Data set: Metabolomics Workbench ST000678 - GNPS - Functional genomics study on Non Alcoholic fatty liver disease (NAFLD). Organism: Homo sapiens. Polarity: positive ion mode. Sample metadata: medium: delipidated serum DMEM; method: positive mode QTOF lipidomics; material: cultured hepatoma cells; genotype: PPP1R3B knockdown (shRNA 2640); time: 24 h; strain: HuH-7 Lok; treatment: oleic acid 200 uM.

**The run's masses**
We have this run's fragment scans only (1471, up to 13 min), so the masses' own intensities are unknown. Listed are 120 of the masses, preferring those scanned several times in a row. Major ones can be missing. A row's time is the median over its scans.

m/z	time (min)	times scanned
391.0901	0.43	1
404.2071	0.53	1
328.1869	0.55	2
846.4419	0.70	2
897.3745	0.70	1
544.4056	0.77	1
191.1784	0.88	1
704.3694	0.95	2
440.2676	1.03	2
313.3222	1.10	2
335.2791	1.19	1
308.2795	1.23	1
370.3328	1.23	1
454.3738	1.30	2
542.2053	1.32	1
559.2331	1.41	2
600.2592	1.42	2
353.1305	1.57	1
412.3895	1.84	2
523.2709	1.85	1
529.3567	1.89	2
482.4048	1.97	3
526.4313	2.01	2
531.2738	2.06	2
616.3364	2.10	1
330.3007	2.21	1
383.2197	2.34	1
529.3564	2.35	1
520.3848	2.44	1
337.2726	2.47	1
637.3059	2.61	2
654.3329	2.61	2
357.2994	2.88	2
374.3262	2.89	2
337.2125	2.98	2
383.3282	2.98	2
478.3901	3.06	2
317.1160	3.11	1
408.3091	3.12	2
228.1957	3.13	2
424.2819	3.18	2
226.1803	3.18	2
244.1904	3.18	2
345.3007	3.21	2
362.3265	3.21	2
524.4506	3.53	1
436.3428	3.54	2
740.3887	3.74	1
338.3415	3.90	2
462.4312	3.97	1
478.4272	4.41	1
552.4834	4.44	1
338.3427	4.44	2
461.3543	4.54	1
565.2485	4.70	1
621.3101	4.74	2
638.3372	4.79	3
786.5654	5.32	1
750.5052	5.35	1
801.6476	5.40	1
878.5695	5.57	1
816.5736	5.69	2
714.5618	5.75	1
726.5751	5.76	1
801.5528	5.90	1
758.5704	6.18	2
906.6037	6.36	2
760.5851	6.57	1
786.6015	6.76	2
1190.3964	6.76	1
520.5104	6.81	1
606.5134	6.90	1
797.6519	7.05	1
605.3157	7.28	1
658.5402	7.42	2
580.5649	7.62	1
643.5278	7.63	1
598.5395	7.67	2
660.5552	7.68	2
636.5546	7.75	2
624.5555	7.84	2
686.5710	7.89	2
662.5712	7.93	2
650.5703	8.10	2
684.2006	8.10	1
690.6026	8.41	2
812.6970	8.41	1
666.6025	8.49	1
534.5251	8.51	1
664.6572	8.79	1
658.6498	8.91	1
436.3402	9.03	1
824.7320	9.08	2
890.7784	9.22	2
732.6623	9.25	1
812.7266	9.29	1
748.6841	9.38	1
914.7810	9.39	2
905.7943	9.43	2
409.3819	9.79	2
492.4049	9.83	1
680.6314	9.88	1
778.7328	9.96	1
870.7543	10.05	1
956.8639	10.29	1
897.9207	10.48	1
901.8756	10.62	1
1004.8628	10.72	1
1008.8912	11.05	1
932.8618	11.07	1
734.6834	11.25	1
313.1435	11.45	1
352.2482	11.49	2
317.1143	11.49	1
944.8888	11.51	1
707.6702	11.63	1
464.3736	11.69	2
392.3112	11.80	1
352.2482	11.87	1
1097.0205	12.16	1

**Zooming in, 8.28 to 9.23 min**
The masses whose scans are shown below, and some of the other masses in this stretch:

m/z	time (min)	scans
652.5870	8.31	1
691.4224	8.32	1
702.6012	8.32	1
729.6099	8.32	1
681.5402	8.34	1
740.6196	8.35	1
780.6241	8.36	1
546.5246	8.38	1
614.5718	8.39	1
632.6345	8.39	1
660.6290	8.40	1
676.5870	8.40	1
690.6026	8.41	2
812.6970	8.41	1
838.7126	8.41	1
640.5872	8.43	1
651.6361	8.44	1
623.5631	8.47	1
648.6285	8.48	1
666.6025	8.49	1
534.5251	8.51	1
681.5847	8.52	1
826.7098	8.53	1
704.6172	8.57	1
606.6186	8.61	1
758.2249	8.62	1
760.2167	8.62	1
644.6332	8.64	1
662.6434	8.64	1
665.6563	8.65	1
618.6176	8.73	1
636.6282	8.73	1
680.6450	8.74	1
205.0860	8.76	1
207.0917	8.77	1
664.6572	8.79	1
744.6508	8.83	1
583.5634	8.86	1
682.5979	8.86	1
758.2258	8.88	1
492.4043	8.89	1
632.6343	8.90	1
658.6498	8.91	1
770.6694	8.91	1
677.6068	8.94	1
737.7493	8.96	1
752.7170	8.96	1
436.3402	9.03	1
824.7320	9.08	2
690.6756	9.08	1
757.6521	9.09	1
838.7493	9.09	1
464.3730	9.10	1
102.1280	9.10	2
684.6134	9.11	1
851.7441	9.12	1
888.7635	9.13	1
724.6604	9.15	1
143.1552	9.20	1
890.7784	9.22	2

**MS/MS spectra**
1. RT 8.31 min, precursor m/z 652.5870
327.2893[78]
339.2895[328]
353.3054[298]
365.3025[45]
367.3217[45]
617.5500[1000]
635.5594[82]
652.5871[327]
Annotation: diacylglycerol; DG 18:1_19:1; C40H74O5; [M+NH4]+. Chain lengths come from the fragments; sn-positions and double-bond positions are open.
Peak formulas, by exact mass:
  652.5871 C40H78NO5+ (precursor)
  635.5594 C40H75O5+ loss of NH3
  617.5500 C40H73O4+ loss of H2O + NH3
  367.3217 C23H43O3+
  365.3025 C23H41O3+
  353.3054 C22H41O3+
  339.2895 C21H39O3+
  327.2893 C20H39O3+

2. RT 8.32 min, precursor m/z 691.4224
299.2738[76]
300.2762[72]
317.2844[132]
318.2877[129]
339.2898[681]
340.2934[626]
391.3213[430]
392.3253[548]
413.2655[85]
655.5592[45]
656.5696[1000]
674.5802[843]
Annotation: Ion formula probably C40H60NaO8+. This scan alone may not settle the call.

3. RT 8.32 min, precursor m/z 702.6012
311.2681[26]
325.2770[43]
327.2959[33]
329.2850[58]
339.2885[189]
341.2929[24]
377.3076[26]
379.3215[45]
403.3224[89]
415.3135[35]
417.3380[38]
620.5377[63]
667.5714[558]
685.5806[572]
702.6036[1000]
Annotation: Fragments are those of a diacylglycerol. Mass fits DG 18:1_23:4, C44H76O5, as [M+NH4]+.
Peak formulas, by exact mass:
  702.6036 C44H80NO5+ (precursor)
  685.5806 C44H77O5+ loss of NH3
  620.5377 C42H70NO2+
  417.3380 C27H45O3+
  403.3224 C26H43O3+
  379.3215 C24H43O3+
  339.2885 C21H39O3+
  329.2850 C23H37O+

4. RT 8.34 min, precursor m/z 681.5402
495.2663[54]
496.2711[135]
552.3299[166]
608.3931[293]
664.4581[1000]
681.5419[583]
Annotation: Ion formula probably C42H74NaO5+. This ion alone may not settle the call. Some main peaks are unassigned, so the spectrum may be mixed.

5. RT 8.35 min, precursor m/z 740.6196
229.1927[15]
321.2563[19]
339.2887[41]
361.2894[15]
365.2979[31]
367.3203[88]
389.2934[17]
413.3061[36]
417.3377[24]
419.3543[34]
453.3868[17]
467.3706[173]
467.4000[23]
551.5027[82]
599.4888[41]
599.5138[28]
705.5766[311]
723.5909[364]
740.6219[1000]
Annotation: [M+NH4]+ of DG 44:7, C47H78O5 (rule-based lipid annotation).
Peak formulas, by exact mass:
  740.6219 C47H82NO5+ (precursor)
  723.5909 C47H79O5+ loss of NH3
  705.5766 C47H77O4+ loss of H2O + NH3
  599.4888 C38H65NO4+•
  551.5027 C35H67O4+
  467.3706 C28H51O5+
  417.3377 C27H45O3+
  413.3061 C27H41O3+
  367.3203 C23H43O3+
  361.2894 C27H37+
  339.2887 C21H39O3+
  321.2563 C24H33+

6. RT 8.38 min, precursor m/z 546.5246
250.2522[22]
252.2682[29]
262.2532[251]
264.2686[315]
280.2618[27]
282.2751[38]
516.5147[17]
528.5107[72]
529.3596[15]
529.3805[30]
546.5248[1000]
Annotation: Cer 36:2;O2, C36H69NO3, [M+H-H2O]+; ceramide by its class-specific fragments. Only the total of carbons and double bonds is known.
Peak formulas, by exact mass:
  546.5248 C36H68NO2+ (precursor)
  528.5107 C36H66NO+ loss of H2O
  516.5147 C35H66NO+ loss of CH2O
  280.2618 C18H34NO+
  264.2686 C18H34N+
  262.2532 C18H32N+
  252.2682 C17H34N+
  250.2522 C17H32N+

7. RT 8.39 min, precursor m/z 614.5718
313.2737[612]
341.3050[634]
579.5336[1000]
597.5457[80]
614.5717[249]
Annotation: The fragments point to diacylglycerol: DG 16:0_18:0, C37H72O5, [M+NH4]+. Branching and the place of the chain on the backbone are not determined.
Peak formulas, by exact mass:
  614.5717 C37H76NO5+ (precursor)
  597.5457 C37H73O5+ loss of NH3
  579.5336 C37H71O4+ loss of H2O + NH3
  341.3050 C21H41O3+
  313.2737 C19H37O3+

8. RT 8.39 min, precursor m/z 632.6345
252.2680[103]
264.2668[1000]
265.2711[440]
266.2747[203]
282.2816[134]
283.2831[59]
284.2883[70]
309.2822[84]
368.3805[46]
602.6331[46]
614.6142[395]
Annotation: Ion formula probably C42H82NO2+. This ion alone may not settle the call.

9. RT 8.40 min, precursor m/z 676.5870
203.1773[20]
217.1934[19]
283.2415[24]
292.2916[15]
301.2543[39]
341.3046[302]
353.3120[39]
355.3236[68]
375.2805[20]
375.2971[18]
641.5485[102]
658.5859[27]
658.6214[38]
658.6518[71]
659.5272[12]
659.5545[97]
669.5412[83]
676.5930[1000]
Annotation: The ion is best explained as C42H78NO5+.
Peak formulas, by exact mass:
  676.5930 C42H78NO5+ (precursor)
  641.5485 C42H73O4+ loss of H2O + NH3
  355.3236 C25H41N+•
  341.3046 C21H41O3+
  301.2543 C21H33O+
  283.2415 C21H31+
  217.1934 C16H25+

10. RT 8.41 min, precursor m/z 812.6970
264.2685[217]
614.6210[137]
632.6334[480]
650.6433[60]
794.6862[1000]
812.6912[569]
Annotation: Likely formula C48H93NO8 ([M+H]+, ion C48H94NO8+). Confidence 1.00. Class: Sphingolipids.
Peak formulas, by exact mass:
  812.6912 C48H94NO8+ (precursor)
  794.6862 C48H92NO7+ loss of H2O
  650.6433 C42H84NO3+
  632.6334 C42H82NO2+
  614.6210 C42H80NO+
  264.2685 C18H34N+

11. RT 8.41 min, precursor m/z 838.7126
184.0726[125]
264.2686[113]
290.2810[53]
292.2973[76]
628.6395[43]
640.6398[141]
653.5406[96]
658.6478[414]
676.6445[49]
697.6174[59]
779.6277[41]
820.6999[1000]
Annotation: Likely formula C50H95NO8 ([M+H]+, ion C50H96NO8+). Confidence 0.95. Class: Sphingolipids.
Peak formulas, by exact mass:
  820.6999 C50H94NO7+ loss of H2O
  658.6478 C44H84NO2+
  640.6398 C44H82NO+
  628.6395 C43H82NO+
  264.2686 C18H34N+

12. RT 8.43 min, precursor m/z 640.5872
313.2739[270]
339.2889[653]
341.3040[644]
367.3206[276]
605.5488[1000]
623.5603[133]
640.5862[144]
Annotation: Level 3: DG 36:1 | C39H74O5 | [M+NH4]+. Sum composition; the individual chains are not resolved.
Peak formulas, by exact mass:
  640.5862 C39H78NO5+ (precursor)
  623.5603 C39H75O5+ loss of NH3
  605.5488 C39H73O4+ loss of H2O + NH3
  367.3206 C23H43O3+
  341.3040 C21H41O3+
  339.2889 C21H39O3+
  313.2739 C19H37O3+

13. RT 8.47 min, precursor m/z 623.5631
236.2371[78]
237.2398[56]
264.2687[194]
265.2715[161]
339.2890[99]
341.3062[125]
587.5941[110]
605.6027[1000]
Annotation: Comes out with scan 12, and the two masses fit one molecule, C39H74O5, as [M+NH4]+ there and [M+H]+ here. So this ion is probably C39H75O5+.

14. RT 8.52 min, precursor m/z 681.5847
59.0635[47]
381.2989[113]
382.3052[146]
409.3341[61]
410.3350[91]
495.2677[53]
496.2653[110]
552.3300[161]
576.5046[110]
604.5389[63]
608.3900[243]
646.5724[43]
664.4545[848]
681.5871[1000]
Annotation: Ion formula probably C41H78NO6+. The selected precursor is its M+1 isotope peak.

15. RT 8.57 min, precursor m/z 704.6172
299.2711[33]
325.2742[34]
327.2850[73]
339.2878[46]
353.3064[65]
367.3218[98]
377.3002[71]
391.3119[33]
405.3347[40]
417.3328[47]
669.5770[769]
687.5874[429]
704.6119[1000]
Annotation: Mass differences fit NH3 to 687.5874, H2O + NH3 to 669.5770. Candidate ion formulas, none certain: C42H83NNaO5+ 0.11.

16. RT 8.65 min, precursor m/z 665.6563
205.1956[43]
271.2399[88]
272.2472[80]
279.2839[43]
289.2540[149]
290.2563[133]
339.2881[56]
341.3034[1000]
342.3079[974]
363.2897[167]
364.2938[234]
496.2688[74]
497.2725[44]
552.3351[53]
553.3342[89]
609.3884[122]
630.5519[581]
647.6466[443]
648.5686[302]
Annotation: Ion formula probably C42H85N2O3+.

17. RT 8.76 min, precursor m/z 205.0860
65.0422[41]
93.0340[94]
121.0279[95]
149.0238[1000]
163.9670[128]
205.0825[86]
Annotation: [M+H-H2O]+ of C12H14O4; probably Monobutyl phthalate, CCCCOC(=O)c1ccccc1C(=O)O or a near isomer. Confidence 0.82. Class: Benzene and substituted derivatives.
Ranked candidates for C12H14O4 [M+H-H2O]+:
  0.39 Monobutyl phthalate, CCCCOC(=O)c1ccccc1C(=O)O
  0.61 not listed
Peak formulas, by exact mass:
  149.0238 C8H5O3+ loss of C4H8
  121.0279 C7H5O2+ loss of C5H8O
  93.0340 C6H5O+

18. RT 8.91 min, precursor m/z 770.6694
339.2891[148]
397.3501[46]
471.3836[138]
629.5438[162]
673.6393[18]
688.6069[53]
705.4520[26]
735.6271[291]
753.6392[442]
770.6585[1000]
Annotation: Likely formula C49H84O5 ([M+NH4]+, ion C49H88NO5+). Confidence 0.87.
Peak formulas, by exact mass:
  770.6585 C49H88NO5+ (precursor)
  753.6392 C49H85O5+ loss of NH3
  735.6271 C49H83O4+ loss of H2O + NH3
  688.6069 C47H78NO2+
  471.3836 C31H51O3+
  339.2891 C21H39O3+

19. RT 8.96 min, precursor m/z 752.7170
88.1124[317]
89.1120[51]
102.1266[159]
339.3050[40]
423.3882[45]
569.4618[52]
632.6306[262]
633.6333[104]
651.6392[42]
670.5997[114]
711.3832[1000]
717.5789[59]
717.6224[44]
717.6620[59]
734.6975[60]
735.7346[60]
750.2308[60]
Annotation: By mass alone: 102.1266 C6H16N+, 88.1124 C5H14N+.

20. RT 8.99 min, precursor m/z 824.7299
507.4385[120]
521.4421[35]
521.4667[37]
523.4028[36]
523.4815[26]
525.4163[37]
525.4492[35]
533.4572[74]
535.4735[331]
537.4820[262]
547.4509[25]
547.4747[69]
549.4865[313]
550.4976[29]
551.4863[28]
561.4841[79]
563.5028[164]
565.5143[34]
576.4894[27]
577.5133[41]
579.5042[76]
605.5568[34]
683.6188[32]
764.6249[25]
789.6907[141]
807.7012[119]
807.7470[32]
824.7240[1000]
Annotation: Mass differences fit NH3 to 807.7012, H2O + NH3 to 789.6907.

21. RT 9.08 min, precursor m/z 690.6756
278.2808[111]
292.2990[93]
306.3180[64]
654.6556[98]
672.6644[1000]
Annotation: Mass differences fit H2O to 672.6644. Candidate ion formulas, none certain: C45H88NO3+ 0.89. If right, neutral C45H87NO3, [M+H]+. If C45H88NO3+: fragments: 672.6644 C45H86NO2+, 654.6556 C45H84NO+, 292.2990 C20H38N+.

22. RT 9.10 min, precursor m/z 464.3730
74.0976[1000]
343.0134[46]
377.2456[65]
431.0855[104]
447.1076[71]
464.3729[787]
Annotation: Ion formula probably C28H50NO4+. This scan alone may not settle the call.

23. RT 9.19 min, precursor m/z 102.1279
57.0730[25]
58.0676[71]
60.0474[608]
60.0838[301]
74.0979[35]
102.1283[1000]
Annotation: Ion formula probably C6H16N+.

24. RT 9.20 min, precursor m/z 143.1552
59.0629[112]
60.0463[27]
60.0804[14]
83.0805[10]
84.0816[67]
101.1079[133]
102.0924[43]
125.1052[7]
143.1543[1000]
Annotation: Likely formula C8H18N2 ([M+H]+, ion C8H19N2+). Confidence 0.87. Class: Organonitrogen compounds.
Peak formulas, by exact mass:
  143.1543 C8H19N2+ (precursor)
  101.1079 C5H13N2+ loss of C3H6
  84.0816 C5H10N+ loss of C3H9N
  60.0804 C3H10N+ loss of C5H9N

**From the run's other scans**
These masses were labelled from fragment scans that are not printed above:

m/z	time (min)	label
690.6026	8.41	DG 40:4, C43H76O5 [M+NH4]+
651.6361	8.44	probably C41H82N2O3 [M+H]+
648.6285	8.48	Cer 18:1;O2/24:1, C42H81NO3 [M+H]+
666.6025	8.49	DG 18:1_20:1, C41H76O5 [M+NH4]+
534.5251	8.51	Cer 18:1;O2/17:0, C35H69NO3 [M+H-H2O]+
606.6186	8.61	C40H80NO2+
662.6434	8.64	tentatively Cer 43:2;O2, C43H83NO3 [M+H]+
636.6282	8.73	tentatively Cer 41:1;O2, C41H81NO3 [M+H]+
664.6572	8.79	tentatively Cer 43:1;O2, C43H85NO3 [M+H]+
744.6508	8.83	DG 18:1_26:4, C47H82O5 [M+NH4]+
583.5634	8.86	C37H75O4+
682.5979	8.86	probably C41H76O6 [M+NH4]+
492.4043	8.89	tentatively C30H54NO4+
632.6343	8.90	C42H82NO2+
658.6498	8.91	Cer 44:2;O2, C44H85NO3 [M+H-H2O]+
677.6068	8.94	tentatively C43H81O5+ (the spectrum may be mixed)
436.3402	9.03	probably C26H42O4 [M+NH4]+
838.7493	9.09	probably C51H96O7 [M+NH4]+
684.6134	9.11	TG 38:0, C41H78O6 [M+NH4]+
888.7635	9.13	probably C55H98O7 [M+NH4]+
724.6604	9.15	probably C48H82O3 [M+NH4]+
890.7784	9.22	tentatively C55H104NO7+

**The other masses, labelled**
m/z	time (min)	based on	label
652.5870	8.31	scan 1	DG 18:1_19:1, C40H74O5 [M+NH4]+
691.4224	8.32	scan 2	tentatively C40H60NaO8+
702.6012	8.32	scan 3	DG 18:1_23:4, C44H76O5 [M+NH4]+
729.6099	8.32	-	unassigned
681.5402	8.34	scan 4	tentatively C42H74NaO5+ (the spectrum may be mixed)
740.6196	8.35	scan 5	DG 44:7, C47H78O5 [M+NH4]+
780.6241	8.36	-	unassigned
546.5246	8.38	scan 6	Cer 36:2;O2, C36H69NO3 [M+H-H2O]+
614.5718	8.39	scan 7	DG 16:0_18:0, C37H72O5 [M+NH4]+
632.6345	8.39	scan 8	tentatively C42H82NO2+
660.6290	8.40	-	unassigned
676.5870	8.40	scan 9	C42H78NO5+
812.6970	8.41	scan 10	probably C48H93NO8 [M+H]+
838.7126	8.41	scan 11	probably C50H95NO8 [M+H]+
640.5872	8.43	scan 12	DG 36:1, C39H74O5 [M+NH4]+
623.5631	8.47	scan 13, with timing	probably [M+H]+ of the molecule that gives 640.5872 (DG 36:1)
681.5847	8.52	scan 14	perhaps an isotope peak of C41H78NO6+
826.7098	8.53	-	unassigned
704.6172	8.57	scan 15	unassigned
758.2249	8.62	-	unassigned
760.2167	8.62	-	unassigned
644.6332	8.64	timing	probably [M+H-H2O]+ of the molecule that gives 662.6434 (tentatively Cer 43:2;O2)
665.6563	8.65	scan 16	tentatively C42H85N2O3+
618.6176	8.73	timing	probably [M+H-H2O]+ of the molecule that gives 636.6282 (tentatively Cer 41:1;O2)
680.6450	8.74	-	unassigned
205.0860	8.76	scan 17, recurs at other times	likely Monobutyl phthalate or an isomer, C12H14O4 [M+H-H2O]+, usually a lab contaminant (perhaps background, or a peak's tail)
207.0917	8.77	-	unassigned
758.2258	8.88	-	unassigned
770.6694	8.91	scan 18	probably C49H84O5 [M+NH4]+
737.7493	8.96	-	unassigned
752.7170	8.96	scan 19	unassigned
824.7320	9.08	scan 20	unassigned
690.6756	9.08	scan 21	unassigned
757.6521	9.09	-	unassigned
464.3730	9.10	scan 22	tentatively C28H50NO4+
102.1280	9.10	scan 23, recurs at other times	tentatively C6H16N+ (perhaps background, or a peak's tail)
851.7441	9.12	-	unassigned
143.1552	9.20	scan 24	probably C8H18N2 [M+H]+

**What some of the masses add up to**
- At 8.43 min, 2 masses probably come from one molecule, DG 36:1 (C39H74O5): 640.5872 [M+NH4]+ and 623.5631 [M+H]+.
- At 8.64 min, 2 masses probably come from one molecule, tentatively Cer 43:2;O2 (C43H83NO3): 662.6434 [M+H]+ and 644.6332 [M+H-H2O]+.
- At 8.73 min, 2 masses probably come from one molecule, tentatively Cer 41:1;O2 (C41H81NO3): 636.6282 [M+H]+ and 618.6176 [M+H-H2O]+.